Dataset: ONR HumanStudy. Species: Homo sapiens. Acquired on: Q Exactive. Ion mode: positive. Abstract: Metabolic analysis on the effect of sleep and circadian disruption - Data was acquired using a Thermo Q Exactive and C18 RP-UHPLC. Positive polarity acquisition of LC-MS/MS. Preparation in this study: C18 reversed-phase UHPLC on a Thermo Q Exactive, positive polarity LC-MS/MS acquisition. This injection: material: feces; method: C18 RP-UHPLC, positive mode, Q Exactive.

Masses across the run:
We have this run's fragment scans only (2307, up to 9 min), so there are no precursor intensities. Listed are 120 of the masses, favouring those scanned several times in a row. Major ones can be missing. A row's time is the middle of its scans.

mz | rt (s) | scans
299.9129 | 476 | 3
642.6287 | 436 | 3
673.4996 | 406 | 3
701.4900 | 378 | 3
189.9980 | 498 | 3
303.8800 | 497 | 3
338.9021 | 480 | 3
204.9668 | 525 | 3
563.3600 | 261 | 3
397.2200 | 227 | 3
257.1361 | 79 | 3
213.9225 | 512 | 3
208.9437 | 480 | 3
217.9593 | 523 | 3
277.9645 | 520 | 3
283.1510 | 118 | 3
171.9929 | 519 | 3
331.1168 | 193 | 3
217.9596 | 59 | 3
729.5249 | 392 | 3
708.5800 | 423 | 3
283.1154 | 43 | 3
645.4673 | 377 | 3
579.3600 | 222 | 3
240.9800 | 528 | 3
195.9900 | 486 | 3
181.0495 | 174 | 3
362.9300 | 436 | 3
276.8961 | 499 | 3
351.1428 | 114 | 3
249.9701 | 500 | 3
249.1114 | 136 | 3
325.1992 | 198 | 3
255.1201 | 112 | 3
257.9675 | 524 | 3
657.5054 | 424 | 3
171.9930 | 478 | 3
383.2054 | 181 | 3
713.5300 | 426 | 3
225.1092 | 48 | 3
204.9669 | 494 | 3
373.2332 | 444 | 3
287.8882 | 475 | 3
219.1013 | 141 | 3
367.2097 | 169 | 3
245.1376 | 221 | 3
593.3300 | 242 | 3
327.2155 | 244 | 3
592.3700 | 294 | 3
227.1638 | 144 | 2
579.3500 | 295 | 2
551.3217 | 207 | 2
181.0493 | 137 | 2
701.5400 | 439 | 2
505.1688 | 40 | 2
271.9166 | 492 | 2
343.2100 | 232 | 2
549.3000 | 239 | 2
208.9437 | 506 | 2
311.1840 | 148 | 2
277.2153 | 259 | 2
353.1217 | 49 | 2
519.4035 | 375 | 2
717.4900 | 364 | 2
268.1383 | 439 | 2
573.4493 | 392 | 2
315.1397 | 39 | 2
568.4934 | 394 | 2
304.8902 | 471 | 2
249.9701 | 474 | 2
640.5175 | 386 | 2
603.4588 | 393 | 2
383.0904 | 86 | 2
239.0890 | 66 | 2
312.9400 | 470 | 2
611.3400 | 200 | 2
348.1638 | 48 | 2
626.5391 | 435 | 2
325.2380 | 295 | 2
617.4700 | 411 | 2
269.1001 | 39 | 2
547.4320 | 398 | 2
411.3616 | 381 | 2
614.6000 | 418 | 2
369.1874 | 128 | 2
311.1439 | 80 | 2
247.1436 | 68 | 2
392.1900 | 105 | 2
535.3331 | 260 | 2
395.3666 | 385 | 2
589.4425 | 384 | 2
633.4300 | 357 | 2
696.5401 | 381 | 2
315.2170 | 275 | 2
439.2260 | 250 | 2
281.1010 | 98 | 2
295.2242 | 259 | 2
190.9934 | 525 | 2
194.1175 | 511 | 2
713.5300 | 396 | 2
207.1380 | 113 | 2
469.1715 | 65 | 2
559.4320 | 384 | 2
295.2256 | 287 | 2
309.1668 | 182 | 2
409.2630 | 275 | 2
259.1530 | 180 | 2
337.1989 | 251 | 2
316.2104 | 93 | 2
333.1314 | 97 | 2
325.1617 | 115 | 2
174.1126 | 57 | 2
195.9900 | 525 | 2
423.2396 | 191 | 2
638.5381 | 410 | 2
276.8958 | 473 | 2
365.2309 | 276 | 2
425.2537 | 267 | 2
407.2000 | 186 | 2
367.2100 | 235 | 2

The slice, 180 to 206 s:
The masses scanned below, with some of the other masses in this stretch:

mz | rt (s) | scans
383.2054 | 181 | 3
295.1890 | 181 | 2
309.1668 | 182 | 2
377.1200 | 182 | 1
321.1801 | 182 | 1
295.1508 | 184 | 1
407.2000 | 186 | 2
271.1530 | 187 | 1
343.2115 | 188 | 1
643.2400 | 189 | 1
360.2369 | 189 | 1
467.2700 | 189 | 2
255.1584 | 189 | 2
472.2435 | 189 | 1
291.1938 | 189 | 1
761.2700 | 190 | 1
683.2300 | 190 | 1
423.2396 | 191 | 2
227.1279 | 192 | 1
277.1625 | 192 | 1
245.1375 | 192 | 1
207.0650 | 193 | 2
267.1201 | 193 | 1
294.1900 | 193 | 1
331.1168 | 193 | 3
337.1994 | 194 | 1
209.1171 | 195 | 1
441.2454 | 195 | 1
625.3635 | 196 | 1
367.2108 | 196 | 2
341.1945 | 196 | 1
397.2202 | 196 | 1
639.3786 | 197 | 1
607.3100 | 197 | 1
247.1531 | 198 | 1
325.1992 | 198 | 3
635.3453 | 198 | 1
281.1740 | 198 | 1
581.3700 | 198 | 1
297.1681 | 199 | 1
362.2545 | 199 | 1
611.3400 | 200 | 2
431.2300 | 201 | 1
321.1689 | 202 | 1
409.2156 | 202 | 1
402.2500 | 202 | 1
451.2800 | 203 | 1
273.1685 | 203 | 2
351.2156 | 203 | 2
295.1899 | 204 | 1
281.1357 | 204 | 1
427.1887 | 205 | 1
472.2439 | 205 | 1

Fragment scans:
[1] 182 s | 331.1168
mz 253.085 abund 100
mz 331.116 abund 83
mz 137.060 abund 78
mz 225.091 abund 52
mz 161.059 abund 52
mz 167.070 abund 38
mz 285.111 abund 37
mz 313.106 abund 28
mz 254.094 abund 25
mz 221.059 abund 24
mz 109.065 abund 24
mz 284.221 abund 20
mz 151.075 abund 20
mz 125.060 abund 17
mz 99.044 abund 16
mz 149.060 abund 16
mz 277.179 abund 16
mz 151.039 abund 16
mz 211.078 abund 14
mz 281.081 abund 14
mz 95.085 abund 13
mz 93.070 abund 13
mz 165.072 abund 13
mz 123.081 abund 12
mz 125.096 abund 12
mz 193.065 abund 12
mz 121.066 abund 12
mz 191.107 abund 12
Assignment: Tentative composition C18H19O6+. Confidence 0.56.
Peaks:
m/z 93.070 C7H9+
m/z 95.085 C7H11+
m/z 99.044 C5H7O2+
m/z 109.065 C7H9O+
m/z 125.060 C7H9O2+
m/z 137.060 C8H9O2+
m/z 149.060 C9H9O2+
m/z 151.039 C8H7O3+
m/z 151.075 C9H11O2+
m/z 161.059 C10H9O2+
m/z 167.070 C9H11O3+
m/z 191.107 C12H15O2+
m/z 193.065 C14H9O+
m/z 221.059 C15H9O2+
m/z 225.091 C15H13O2+
m/z 253.085 C16H13O3+ loss of C2H6O3
m/z 281.081 C17H13O4+
m/z 285.111 C17H17O4+ loss of CH2O2
m/z 313.106 C18H17O5+ loss of H2O
m/z 331.116 C18H19O6+ (precursor)

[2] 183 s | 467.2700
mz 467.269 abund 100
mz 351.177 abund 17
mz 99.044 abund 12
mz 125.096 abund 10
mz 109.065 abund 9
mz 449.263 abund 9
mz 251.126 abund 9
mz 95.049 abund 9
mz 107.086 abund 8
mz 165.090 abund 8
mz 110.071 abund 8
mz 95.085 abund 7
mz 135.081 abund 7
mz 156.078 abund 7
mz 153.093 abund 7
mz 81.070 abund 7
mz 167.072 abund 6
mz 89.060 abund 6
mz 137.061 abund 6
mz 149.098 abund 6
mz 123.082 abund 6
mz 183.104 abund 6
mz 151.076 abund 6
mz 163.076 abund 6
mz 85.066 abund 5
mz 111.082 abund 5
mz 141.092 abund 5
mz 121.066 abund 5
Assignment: Neutral losses: H2O to 449.263. Small ions: 121.066 C8H9O+, 111.082 C7H11O+, 107.086 C8H11+, 95.085 C7H11+, 89.060 C4H9O2+, 85.066 C5H9O+, 81.070 C6H9+.

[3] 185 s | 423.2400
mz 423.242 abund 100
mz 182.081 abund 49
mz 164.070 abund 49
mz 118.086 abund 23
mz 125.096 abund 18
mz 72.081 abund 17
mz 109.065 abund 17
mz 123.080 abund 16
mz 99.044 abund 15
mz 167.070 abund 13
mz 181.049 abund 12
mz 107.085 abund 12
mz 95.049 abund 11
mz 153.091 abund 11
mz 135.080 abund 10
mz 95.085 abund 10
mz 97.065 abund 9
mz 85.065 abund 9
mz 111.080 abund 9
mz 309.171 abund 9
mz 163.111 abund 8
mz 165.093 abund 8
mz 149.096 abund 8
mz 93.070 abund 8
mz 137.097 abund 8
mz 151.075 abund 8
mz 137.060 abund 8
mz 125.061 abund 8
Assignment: Small ions: 125.061 C7H9O2+, 118.086 C5H12NO2+, 107.085 C8H11+, 95.085 C7H11+, 93.070 C7H9+, 72.081 C4H10N+.

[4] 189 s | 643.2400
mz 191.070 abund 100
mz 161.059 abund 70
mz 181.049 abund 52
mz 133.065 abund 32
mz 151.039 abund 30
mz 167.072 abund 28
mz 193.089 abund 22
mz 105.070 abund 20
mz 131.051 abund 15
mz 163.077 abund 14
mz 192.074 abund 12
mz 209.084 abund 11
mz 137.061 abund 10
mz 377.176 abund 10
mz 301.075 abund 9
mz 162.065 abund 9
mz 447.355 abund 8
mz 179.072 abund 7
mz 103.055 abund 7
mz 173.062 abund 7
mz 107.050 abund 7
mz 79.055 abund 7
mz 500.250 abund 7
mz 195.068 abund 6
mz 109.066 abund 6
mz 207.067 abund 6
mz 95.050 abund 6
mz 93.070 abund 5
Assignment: Likely formula C33H38O13 ([M+H]+, ion C33H39O13+). Confidence 0.81.
Peaks:
m/z 79.055 C6H7+
m/z 93.070 C7H9+
m/z 95.050 C6H7O+
m/z 103.055 C8H7+
m/z 105.070 C8H9+
m/z 107.050 C7H7O+
m/z 109.066 C7H9O+
m/z 133.065 C9H9O+
m/z 151.039 C8H7O3+
m/z 161.059 C10H9O2+
m/z 181.049 C9H9O4+
m/z 191.070 C11H11O3+
m/z 301.075 C9H17O11+
m/z 377.176 C24H25O4+

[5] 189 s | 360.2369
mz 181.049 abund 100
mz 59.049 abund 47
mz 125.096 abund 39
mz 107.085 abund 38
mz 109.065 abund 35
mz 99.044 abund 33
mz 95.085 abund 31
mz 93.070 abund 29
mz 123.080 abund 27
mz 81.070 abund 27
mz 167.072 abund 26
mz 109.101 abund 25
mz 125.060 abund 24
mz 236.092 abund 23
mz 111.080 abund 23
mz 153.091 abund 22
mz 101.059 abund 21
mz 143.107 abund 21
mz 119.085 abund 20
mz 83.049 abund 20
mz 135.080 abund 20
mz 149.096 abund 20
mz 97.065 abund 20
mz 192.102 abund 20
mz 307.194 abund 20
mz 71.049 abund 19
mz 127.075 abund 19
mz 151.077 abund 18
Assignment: The ion is C18H34NO6+. Confidence 0.95.
Peaks:
m/z 59.049 C3H7O+
m/z 71.049 C4H7O+
m/z 81.070 C6H9+
m/z 83.049 C5H7O+
m/z 93.070 C7H9+
m/z 95.085 C7H11+
m/z 97.065 C6H9O+
m/z 99.044 C5H7O2+
m/z 101.059 C5H9O2+
m/z 107.085 C8H11+
m/z 109.065 C7H9O+
m/z 109.101 C8H13+
m/z 111.080 C7H11O+
m/z 119.085 C9H11+
m/z 125.060 C7H9O2+
m/z 127.075 C7H11O2+
m/z 135.080 C9H11O+
m/z 143.107 C8H15O2+
m/z 153.091 C9H13O2+
m/z 181.049 C9H9O4+
m/z 192.102 C11H14NO2+

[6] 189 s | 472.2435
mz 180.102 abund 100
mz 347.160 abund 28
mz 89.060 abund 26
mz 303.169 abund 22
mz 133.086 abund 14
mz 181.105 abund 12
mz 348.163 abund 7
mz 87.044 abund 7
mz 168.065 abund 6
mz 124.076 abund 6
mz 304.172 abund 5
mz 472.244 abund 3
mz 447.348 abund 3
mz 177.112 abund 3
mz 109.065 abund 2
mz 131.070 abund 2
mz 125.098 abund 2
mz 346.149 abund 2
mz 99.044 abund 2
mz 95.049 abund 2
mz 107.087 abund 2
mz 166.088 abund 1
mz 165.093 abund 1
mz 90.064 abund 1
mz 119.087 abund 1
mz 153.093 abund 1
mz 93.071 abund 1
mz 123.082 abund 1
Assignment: Small ions: 89.060 C4H9O2+, 87.044 C4H7O2+.

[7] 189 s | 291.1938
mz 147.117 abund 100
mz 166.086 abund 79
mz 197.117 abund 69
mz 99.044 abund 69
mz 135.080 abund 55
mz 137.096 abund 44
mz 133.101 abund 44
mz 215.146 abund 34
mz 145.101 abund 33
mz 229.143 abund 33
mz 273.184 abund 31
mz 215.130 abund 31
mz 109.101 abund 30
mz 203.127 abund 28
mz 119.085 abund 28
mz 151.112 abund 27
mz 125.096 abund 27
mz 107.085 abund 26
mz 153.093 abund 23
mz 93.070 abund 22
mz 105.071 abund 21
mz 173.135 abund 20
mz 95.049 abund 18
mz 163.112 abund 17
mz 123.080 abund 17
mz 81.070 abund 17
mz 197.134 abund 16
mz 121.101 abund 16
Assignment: Likely formula C18H26O3 ([M+H]+, ion C18H27O3+). Confidence 0.91.
Peaks:
m/z 81.070 C6H9+
m/z 93.070 C7H9+
m/z 95.049 C6H7O+
m/z 99.044 C5H7O2+
m/z 105.071 C8H9+
m/z 107.085 C8H11+
m/z 109.101 C8H13+
m/z 119.085 C9H11+
m/z 133.101 C10H13+
m/z 135.080 C9H11O+
m/z 137.096 C9H13O+
m/z 145.101 C11H13+
m/z 147.117 C11H15+
m/z 151.112 C10H15O+
m/z 163.112 C11H15O+
m/z 197.117 C11H17O3+ loss of C7H10
m/z 273.184 C18H25O2+ loss of H2O

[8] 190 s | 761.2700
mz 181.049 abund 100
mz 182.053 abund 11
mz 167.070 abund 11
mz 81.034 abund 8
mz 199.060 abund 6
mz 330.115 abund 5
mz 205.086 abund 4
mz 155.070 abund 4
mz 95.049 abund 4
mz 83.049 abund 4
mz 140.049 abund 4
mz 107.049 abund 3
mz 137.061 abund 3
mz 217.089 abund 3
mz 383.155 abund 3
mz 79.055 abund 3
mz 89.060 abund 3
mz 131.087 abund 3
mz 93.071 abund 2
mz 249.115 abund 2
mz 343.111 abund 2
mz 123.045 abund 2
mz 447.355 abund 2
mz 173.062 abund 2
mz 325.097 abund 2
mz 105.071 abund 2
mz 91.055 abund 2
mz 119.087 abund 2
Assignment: The ion is C37H45O17+. Confidence 0.99. Likely class: Lignan glycosides.
Peaks:
m/z 81.034 C5H5O+
m/z 155.070 C8H11O3+
m/z 167.070 C9H11O3+
m/z 181.049 C9H9O4+
m/z 199.060 C9H11O5+
m/z 205.086 C12H13O3+

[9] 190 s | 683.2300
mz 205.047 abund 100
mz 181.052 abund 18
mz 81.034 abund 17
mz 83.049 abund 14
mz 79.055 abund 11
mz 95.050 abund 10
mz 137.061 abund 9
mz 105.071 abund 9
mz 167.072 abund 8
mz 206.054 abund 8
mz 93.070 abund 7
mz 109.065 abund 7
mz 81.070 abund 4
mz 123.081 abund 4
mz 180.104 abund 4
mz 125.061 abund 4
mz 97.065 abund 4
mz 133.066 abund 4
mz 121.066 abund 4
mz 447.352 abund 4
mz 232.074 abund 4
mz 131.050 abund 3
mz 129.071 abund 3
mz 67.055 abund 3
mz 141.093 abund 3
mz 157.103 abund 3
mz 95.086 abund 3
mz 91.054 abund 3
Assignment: Small ions: 105.071 C8H9+, 95.050 C6H7O+, 93.070 C7H9+, 79.055 C6H7+.

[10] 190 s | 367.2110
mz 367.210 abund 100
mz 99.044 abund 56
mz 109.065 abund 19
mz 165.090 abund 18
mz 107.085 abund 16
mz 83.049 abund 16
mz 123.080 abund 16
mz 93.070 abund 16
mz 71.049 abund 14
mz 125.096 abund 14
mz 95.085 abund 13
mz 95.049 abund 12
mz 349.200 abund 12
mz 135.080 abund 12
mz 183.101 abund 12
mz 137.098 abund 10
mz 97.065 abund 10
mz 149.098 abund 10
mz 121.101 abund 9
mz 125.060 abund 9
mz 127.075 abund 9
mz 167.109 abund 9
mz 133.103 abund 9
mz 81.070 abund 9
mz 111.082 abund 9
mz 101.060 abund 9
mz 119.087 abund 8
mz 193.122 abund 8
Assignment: Likely formula C20H30O6 ([M+H]+, ion C20H31O6+). Confidence 0.82.
Peaks:
m/z 71.049 C4H7O+
m/z 81.070 C6H9+
m/z 83.049 C5H7O+
m/z 93.070 C7H9+
m/z 95.049 C6H7O+
m/z 95.085 C7H11+
m/z 97.065 C6H9O+
m/z 99.044 C5H7O2+
m/z 101.060 C5H9O2+
m/z 107.085 C8H11+
m/z 109.065 C7H9O+
m/z 111.082 C7H11O+
m/z 125.060 C7H9O2+
m/z 127.075 C7H11O2+
m/z 135.080 C9H11O+
m/z 165.090 C10H13O2+
m/z 183.101 C10H15O3+
m/z 193.122 C12H17O2+
m/z 349.200 C20H29O5+ loss of H2O
m/z 367.210 C20H31O6+ (precursor)

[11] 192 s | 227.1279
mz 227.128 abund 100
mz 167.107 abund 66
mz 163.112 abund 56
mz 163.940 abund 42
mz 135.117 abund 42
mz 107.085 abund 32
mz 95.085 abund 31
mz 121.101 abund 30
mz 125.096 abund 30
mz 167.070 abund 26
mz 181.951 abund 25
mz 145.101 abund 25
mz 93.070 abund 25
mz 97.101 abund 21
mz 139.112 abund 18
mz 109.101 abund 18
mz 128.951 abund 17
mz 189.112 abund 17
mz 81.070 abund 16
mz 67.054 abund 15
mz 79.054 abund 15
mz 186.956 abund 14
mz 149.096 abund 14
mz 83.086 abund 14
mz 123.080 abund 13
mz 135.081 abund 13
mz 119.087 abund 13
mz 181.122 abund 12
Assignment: Likely formula C12H18O4 ([M+H]+, ion C12H19O4+). Confidence 0.82.
Peaks:
m/z 67.054 C5H7+
m/z 79.054 C6H7+
m/z 81.070 C6H9+
m/z 83.086 C6H11+
m/z 93.070 C7H9+
m/z 95.085 C7H11+
m/z 97.101 C7H13+
m/z 107.085 C8H11+
m/z 109.101 C8H13+
m/z 135.081 C9H11O+ loss of C3H8O3
m/z 135.117 C10H15+ loss of C2H4O4
m/z 139.112 C9H15O+ loss of C3H4O3
m/z 145.101 C11H13+
m/z 163.112 C11H15O+ loss of CH2O2 + H2O
m/z 167.070 C9H11O3+ loss of C3H8O
m/z 167.107 C10H15O2+ loss of C2H4O2
m/z 181.122 C11H17O2+ loss of CH2O2
m/z 189.112 C9H17O4+ loss of C3H2
m/z 227.128 C12H19O4+ (precursor)

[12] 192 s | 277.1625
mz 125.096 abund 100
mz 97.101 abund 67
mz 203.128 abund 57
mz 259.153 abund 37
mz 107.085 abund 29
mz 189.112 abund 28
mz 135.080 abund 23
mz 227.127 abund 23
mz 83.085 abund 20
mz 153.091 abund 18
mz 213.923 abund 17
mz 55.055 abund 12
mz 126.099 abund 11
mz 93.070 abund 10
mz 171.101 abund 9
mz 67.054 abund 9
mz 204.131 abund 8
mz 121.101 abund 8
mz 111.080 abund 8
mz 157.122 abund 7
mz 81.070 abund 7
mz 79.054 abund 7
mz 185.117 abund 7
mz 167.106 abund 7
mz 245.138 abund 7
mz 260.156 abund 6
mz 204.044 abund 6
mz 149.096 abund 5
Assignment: Likely formula C13H24O6 ([M+H]+, ion C13H25O6+). Confidence 0.97.
Peaks:
m/z 55.055 C4H7+
m/z 67.054 C5H7+
m/z 79.054 C6H7+
m/z 81.070 C6H9+
m/z 83.085 C6H11+
m/z 93.070 C7H9+
m/z 97.101 C7H13+
m/z 107.085 C8H11+
m/z 111.080 C7H11O+
m/z 135.080 C9H11O+
m/z 157.122 C9H17O2+
m/z 167.106 C10H15O2+
m/z 171.101 C9H15O3+
m/z 185.117 C10H17O3+ loss of C3H8O3
m/z 189.112 C9H17O4+ loss of C4H8O2
m/z 203.128 C10H19O4+ loss of C3H6O2
m/z 227.127 C12H19O4+
m/z 245.138 C12H21O5+ loss of CH4O
m/z 259.153 C13H23O5+ loss of H2O
Candidates for C13H24O6 [M+H]+, with the chance of each:
0.14 9-O-(2,3-dihydroxypropyl) 1-O-methyl nonanedioate, COC(=O)CCCCCCCC(=O)OCC(O)CO (in silico)
0.86 not listed

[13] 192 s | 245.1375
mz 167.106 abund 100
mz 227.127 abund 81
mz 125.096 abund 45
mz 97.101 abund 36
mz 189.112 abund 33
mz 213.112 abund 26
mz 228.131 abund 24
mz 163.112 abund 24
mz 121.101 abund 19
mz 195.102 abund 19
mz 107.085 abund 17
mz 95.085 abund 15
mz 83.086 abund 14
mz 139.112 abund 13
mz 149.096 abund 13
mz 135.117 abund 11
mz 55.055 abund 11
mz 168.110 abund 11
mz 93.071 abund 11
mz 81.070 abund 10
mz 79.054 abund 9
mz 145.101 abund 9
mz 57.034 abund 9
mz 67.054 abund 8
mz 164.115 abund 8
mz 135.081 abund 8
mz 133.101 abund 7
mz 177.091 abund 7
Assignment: The ion is C12H21O5+. Confidence 0.96.
Peaks:
m/z 55.055 C4H7+
m/z 57.034 C3H5O+
m/z 67.054 C5H7+
m/z 79.054 C6H7+
m/z 81.070 C6H9+
m/z 83.086 C6H11+
m/z 93.071 C7H9+
m/z 95.085 C7H11+
m/z 97.101 C7H13+
m/z 107.085 C8H11+
m/z 133.101 C10H13+
m/z 135.081 C9H11O+
m/z 135.117 C10H15+
m/z 139.112 C9H15O+
m/z 145.101 C11H13+
m/z 163.112 C11H15O+
m/z 167.106 C10H15O2+ loss of C2H6O3
m/z 177.091 C11H13O2+
m/z 189.112 C9H17O4+ loss of C3H4O
m/z 195.102 C11H15O3+
m/z 213.112 C11H17O4+ loss of CH4O
m/z 227.127 C12H19O4+ loss of H2O

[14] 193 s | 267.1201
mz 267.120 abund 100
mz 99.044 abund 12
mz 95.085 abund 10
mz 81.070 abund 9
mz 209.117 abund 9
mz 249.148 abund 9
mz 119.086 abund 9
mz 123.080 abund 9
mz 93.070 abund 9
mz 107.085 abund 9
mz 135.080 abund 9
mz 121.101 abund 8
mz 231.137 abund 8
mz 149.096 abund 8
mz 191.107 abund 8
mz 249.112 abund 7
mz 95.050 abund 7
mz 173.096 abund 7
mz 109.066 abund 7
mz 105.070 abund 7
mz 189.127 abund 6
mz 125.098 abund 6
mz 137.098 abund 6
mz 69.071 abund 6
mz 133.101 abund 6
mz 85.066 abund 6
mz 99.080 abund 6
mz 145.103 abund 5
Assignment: The ion is C12H20NaO5+. Another ion of the same compound would help confirm this. Confidence 0.90.
Peaks:
m/z 69.071 C5H9+
m/z 81.070 C6H9+
m/z 85.066 C5H9O+
m/z 93.070 C7H9+
m/z 95.050 C6H7O+
m/z 95.085 C7H11+
m/z 99.044 C5H7O2+
m/z 99.080 C6H11O+
m/z 105.070 C8H9+
m/z 107.085 C8H11+
m/z 109.066 C7H9O+
m/z 119.086 C9H11+
m/z 133.101 C10H13+
m/z 135.080 C9H11O+
m/z 173.096 C12H13O+
m/z 191.107 C12H15O2+
m/z 209.117 C12H17O3+
m/z 249.112 C12H18NaO4+ loss of H2O
m/z 267.120 C12H20NaO5+ (precursor)

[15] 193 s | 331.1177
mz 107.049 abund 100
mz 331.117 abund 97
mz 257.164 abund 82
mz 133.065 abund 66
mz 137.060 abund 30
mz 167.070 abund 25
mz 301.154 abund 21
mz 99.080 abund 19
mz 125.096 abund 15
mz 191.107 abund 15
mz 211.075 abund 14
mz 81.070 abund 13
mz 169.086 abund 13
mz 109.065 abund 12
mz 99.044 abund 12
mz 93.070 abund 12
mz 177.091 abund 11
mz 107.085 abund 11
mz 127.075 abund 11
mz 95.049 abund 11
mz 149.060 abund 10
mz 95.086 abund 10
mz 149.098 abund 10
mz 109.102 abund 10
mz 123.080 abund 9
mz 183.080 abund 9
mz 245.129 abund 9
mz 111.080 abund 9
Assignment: Tentative composition C18H19O6+. Confidence 0.55.
Peaks:
m/z 81.070 C6H9+
m/z 93.070 C7H9+
m/z 95.049 C6H7O+
m/z 95.086 C7H11+
m/z 99.044 C5H7O2+
m/z 99.080 C6H11O+
m/z 107.049 C7H7O+
m/z 107.085 C8H11+
m/z 109.065 C7H9O+
m/z 109.102 C8H13+
m/z 111.080 C7H11O+
m/z 127.075 C7H11O2+
m/z 133.065 C9H9O+
m/z 137.060 C8H9O2+
m/z 149.060 C9H9O2+
m/z 167.070 C9H11O3+
m/z 169.086 C9H13O3+
m/z 177.091 C11H13O2+
m/z 183.080 C13H11O+
m/z 191.107 C12H15O2+
m/z 211.075 C14H11O2+
m/z 331.117 C18H19O6+ (precursor)

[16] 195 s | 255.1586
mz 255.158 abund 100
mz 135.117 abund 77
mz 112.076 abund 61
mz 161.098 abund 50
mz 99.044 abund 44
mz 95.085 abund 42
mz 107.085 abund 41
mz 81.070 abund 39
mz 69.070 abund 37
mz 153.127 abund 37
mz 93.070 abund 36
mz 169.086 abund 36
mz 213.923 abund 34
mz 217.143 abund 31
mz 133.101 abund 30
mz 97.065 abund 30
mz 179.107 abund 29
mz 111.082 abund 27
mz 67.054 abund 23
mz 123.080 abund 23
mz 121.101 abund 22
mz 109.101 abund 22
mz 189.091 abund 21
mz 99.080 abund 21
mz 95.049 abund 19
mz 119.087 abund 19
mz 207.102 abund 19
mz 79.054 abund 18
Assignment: The ion is C14H23O4+. Confidence 0.98.
Peaks:
m/z 67.054 C5H7+
m/z 69.070 C5H9+
m/z 79.054 C6H7+
m/z 81.070 C6H9+
m/z 93.070 C7H9+
m/z 95.049 C6H7O+
m/z 95.085 C7H11+
m/z 97.065 C6H9O+
m/z 99.044 C5H7O2+
m/z 99.080 C6H11O+
m/z 107.085 C8H11+
m/z 109.101 C8H13+
m/z 111.082 C7H11O+
m/z 133.101 C10H13+
m/z 135.117 C10H15+
m/z 153.127 C10H17O+
m/z 169.086 C9H13O3+ loss of C5H10O
m/z 179.107 C11H15O2+ loss of C3H8O2
m/z 189.091 C12H13O2+
m/z 207.102 C12H15O3+
m/z 217.143 C11H21O4+ loss of C3H2
m/z 255.158 C14H23O4+ (precursor)

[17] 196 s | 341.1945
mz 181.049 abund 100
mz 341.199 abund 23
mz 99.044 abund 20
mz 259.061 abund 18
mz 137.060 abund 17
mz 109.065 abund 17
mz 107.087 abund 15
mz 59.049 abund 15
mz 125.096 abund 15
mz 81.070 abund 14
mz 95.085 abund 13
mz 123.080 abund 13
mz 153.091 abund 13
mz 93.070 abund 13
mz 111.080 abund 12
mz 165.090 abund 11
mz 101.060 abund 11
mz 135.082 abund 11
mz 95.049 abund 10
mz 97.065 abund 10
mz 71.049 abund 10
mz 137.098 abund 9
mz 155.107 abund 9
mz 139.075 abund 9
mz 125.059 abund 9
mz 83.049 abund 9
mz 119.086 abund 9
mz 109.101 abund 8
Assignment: The ion is C18H29O6+. Another ion of the same compound would help confirm this. Confidence 0.98.
Peaks:
m/z 59.049 C3H7O+
m/z 71.049 C4H7O+
m/z 81.070 C6H9+
m/z 83.049 C5H7O+
m/z 93.070 C7H9+
m/z 95.049 C6H7O+
m/z 95.085 C7H11+
m/z 97.065 C6H9O+
m/z 99.044 C5H7O2+
m/z 101.060 C5H9O2+
m/z 107.087 C8H11+
m/z 109.065 C7H9O+
m/z 109.101 C8H13+
m/z 111.080 C7H11O+
m/z 119.086 C9H11+
m/z 125.059 C7H9O2+
m/z 137.060 C8H9O2+
m/z 139.075 C8H11O2+
m/z 153.091 C9H13O2+
m/z 155.107 C9H15O2+
m/z 165.090 C10H13O2+
m/z 181.049 C9H9O4+
m/z 341.199 C18H29O6+ (precursor)

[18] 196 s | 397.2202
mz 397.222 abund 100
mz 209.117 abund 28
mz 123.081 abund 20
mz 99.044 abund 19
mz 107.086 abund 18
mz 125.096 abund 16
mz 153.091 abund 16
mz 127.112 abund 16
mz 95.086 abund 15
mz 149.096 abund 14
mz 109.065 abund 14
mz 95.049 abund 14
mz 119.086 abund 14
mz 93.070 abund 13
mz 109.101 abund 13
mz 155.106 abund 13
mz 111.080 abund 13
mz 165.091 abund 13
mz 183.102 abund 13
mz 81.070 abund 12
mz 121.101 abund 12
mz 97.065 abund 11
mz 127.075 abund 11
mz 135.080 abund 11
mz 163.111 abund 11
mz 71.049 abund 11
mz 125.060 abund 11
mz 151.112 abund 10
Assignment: Tentative composition C19H34NaO7+. Another ion of the same compound would help confirm this. Confidence 0.77.
Peaks:
m/z 71.049 C4H7O+
m/z 81.070 C6H9+
m/z 93.070 C7H9+
m/z 95.049 C6H7O+
m/z 95.086 C7H11+
m/z 97.065 C6H9O+
m/z 99.044 C5H7O2+
m/z 107.086 C8H11+
m/z 109.065 C7H9O+
m/z 109.101 C8H13+
m/z 111.080 C7H11O+
m/z 119.086 C9H11+
m/z 125.060 C7H9O2+
m/z 127.075 C7H11O2+
m/z 127.112 C8H15O+
m/z 135.080 C9H11O+
m/z 151.112 C10H15O+
m/z 153.091 C9H13O2+
m/z 155.106 C9H15O2+
m/z 163.111 C11H15O+
m/z 165.091 C10H13O2+
m/z 183.102 C10H15O3+
m/z 209.117 C12H17O3+
m/z 397.222 C19H34NaO7+ (precursor)

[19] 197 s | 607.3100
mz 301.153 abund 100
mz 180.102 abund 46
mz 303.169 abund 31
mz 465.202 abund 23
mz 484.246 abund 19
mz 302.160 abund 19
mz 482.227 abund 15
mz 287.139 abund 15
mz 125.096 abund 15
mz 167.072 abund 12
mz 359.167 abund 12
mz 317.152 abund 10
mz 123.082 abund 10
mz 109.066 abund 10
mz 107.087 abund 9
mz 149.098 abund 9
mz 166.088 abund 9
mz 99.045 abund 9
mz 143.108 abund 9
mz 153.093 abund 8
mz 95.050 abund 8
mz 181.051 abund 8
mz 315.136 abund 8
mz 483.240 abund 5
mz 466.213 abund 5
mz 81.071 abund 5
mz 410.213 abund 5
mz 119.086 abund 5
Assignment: Likely formula C33H42N4O7 ([M+H]+, ion C33H43N4O7+). Confidence 0.78. Likely class: Tetrapyrroles and derivatives. This scan alone may not settle the call.
Peaks:
m/z 81.071 C6H9+
m/z 95.050 C6H7O+
m/z 99.045 C5H7O2+
m/z 107.087 C8H11+
m/z 109.066 C7H9O+
m/z 119.086 C9H11+
m/z 180.102 C10H14NO2+
m/z 287.139 C16H19N2O3+
m/z 301.153 C17H21N2O3+
m/z 302.160 C14H24NO6+
m/z 303.169 C17H23N2O3+
m/z 317.152 C22H21O2+
m/z 359.167 C24H23O3+
m/z 410.213 C28H28NO2+
m/z 482.227 C26H32N3O6+

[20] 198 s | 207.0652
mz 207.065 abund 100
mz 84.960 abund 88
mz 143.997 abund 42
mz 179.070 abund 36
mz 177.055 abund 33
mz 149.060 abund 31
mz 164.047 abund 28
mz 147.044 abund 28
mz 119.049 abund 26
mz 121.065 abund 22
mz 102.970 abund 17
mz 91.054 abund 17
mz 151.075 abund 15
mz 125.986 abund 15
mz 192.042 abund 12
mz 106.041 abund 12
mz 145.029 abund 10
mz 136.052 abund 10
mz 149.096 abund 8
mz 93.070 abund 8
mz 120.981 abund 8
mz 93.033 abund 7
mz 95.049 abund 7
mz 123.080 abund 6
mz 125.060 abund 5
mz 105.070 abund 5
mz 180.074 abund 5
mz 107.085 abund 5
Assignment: Tentative composition C11H11O4+. Confidence 0.71.
Peaks:
m/z 91.054 C7H7+
m/z 93.033 C6H5O+
m/z 93.070 C7H9+
m/z 95.049 C6H7O+
m/z 105.070 C8H9+
m/z 107.085 C8H11+ loss of C3O4
m/z 119.049 C8H7O+ loss of C3H4O3
m/z 121.065 C8H9O+ loss of C3H2O3
m/z 125.060 C7H9O2+ loss of C4H2O2
m/z 145.029 C9H5O2+ loss of C2H6O2
m/z 147.044 C9H7O2+ loss of C2H4O2
m/z 149.060 C9H9O2+ loss of C2H2O2
m/z 151.075 C9H11O2+ loss of C2O2
m/z 177.055 C10H9O3+ loss of CH2O
m/z 179.070 C10H11O3+ loss of CO
m/z 207.065 C11H11O4+ (precursor)

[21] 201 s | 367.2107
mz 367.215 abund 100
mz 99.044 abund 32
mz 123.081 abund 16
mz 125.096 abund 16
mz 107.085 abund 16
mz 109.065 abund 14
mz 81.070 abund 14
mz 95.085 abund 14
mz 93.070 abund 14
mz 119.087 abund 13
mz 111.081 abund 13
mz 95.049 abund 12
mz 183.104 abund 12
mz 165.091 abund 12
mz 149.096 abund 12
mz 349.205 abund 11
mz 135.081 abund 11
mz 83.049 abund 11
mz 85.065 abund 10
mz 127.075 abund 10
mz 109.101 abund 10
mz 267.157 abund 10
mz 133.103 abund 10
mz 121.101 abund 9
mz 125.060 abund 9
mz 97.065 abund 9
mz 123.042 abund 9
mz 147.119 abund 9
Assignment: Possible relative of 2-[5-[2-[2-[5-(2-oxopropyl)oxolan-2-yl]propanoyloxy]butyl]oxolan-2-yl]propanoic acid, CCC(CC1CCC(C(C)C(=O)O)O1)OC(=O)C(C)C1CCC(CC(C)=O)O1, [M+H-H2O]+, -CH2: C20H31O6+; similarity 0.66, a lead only. Formula candidates: C20H31O6+, score 0.36. Small ions: 109.101 C8H13+, 107.085 C8H11+, 95.085 C7H11+, 93.070 C7H9+, 81.070 C6H9+.

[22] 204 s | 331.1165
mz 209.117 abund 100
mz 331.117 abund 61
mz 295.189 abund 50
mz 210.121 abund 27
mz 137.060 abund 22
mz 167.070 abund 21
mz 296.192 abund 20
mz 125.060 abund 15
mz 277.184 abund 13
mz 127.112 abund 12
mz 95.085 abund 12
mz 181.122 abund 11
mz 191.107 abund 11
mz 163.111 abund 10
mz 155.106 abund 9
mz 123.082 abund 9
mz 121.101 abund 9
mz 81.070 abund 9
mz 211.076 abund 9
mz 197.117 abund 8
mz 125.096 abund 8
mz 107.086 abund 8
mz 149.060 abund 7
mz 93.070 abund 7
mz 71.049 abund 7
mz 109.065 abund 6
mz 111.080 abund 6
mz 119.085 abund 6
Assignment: Tentative composition C18H19O6+. This scan alone may not settle the call.

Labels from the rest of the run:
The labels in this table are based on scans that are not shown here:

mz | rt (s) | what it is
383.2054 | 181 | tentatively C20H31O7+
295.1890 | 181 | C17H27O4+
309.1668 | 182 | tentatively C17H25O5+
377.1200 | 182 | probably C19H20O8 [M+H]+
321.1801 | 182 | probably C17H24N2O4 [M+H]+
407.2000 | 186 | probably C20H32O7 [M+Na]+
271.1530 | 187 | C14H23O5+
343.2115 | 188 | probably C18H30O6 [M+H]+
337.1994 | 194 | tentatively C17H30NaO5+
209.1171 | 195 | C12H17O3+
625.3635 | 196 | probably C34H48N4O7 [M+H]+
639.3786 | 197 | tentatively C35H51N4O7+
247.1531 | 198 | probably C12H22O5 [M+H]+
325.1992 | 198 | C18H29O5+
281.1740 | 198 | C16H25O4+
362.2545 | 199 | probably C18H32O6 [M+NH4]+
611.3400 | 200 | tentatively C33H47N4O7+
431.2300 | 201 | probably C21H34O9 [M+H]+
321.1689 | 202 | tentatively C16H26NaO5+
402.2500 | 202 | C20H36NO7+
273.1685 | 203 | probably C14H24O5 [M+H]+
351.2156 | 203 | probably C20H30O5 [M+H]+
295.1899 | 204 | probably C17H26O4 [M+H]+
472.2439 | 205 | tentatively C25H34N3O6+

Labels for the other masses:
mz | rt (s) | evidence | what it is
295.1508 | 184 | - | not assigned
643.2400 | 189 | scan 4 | probably C33H38O13 [M+H]+
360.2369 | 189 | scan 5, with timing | probably [M+NH4]+ of the molecule that gives 343.2115 (C18H30O6)
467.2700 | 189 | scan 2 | not assigned
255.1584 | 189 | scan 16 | C14H23O4+
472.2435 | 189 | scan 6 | not assigned
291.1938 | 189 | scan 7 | probably C18H26O3 [M+H]+
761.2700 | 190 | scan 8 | C37H45O17+
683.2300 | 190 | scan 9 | not assigned
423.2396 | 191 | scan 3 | not assigned
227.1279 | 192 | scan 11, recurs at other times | probably C12H18O4 [M+H]+ (perhaps background, or a peak's tail)
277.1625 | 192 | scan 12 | probably C13H24O6 [M+H]+
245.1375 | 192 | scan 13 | C12H21O5+
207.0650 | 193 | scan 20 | tentatively C11H11O4+
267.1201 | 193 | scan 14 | probably C12H20NaO5+
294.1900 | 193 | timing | probably [M+NH4]+ of the molecule that gives 277.1625 (C13H24O6)
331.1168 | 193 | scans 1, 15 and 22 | tentatively C18H19O6+
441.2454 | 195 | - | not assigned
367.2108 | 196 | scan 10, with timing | probably C20H30O6 [M+H]+, though it may just be [M+Na]+ of the molecule that gives 362.2545 (C18H32O6)
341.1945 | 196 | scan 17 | probably C18H29O6+
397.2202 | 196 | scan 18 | tentatively C19H34NaO7+
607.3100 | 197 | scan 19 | probably C33H42N4O7 [M+H]+
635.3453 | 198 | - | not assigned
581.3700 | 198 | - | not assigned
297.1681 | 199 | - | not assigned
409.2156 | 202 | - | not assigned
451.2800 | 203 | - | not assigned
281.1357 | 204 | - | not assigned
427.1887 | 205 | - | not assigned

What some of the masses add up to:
- At 188 s, 2 masses probably come from one molecule, C18H30O6: 343.2115 [M+H]+ and 360.2369 [M+NH4]+.
- At 192 s, 2 masses probably come from one molecule, C13H24O6: 277.1625 [M+H]+ and 294.1900 [M+NH4]+.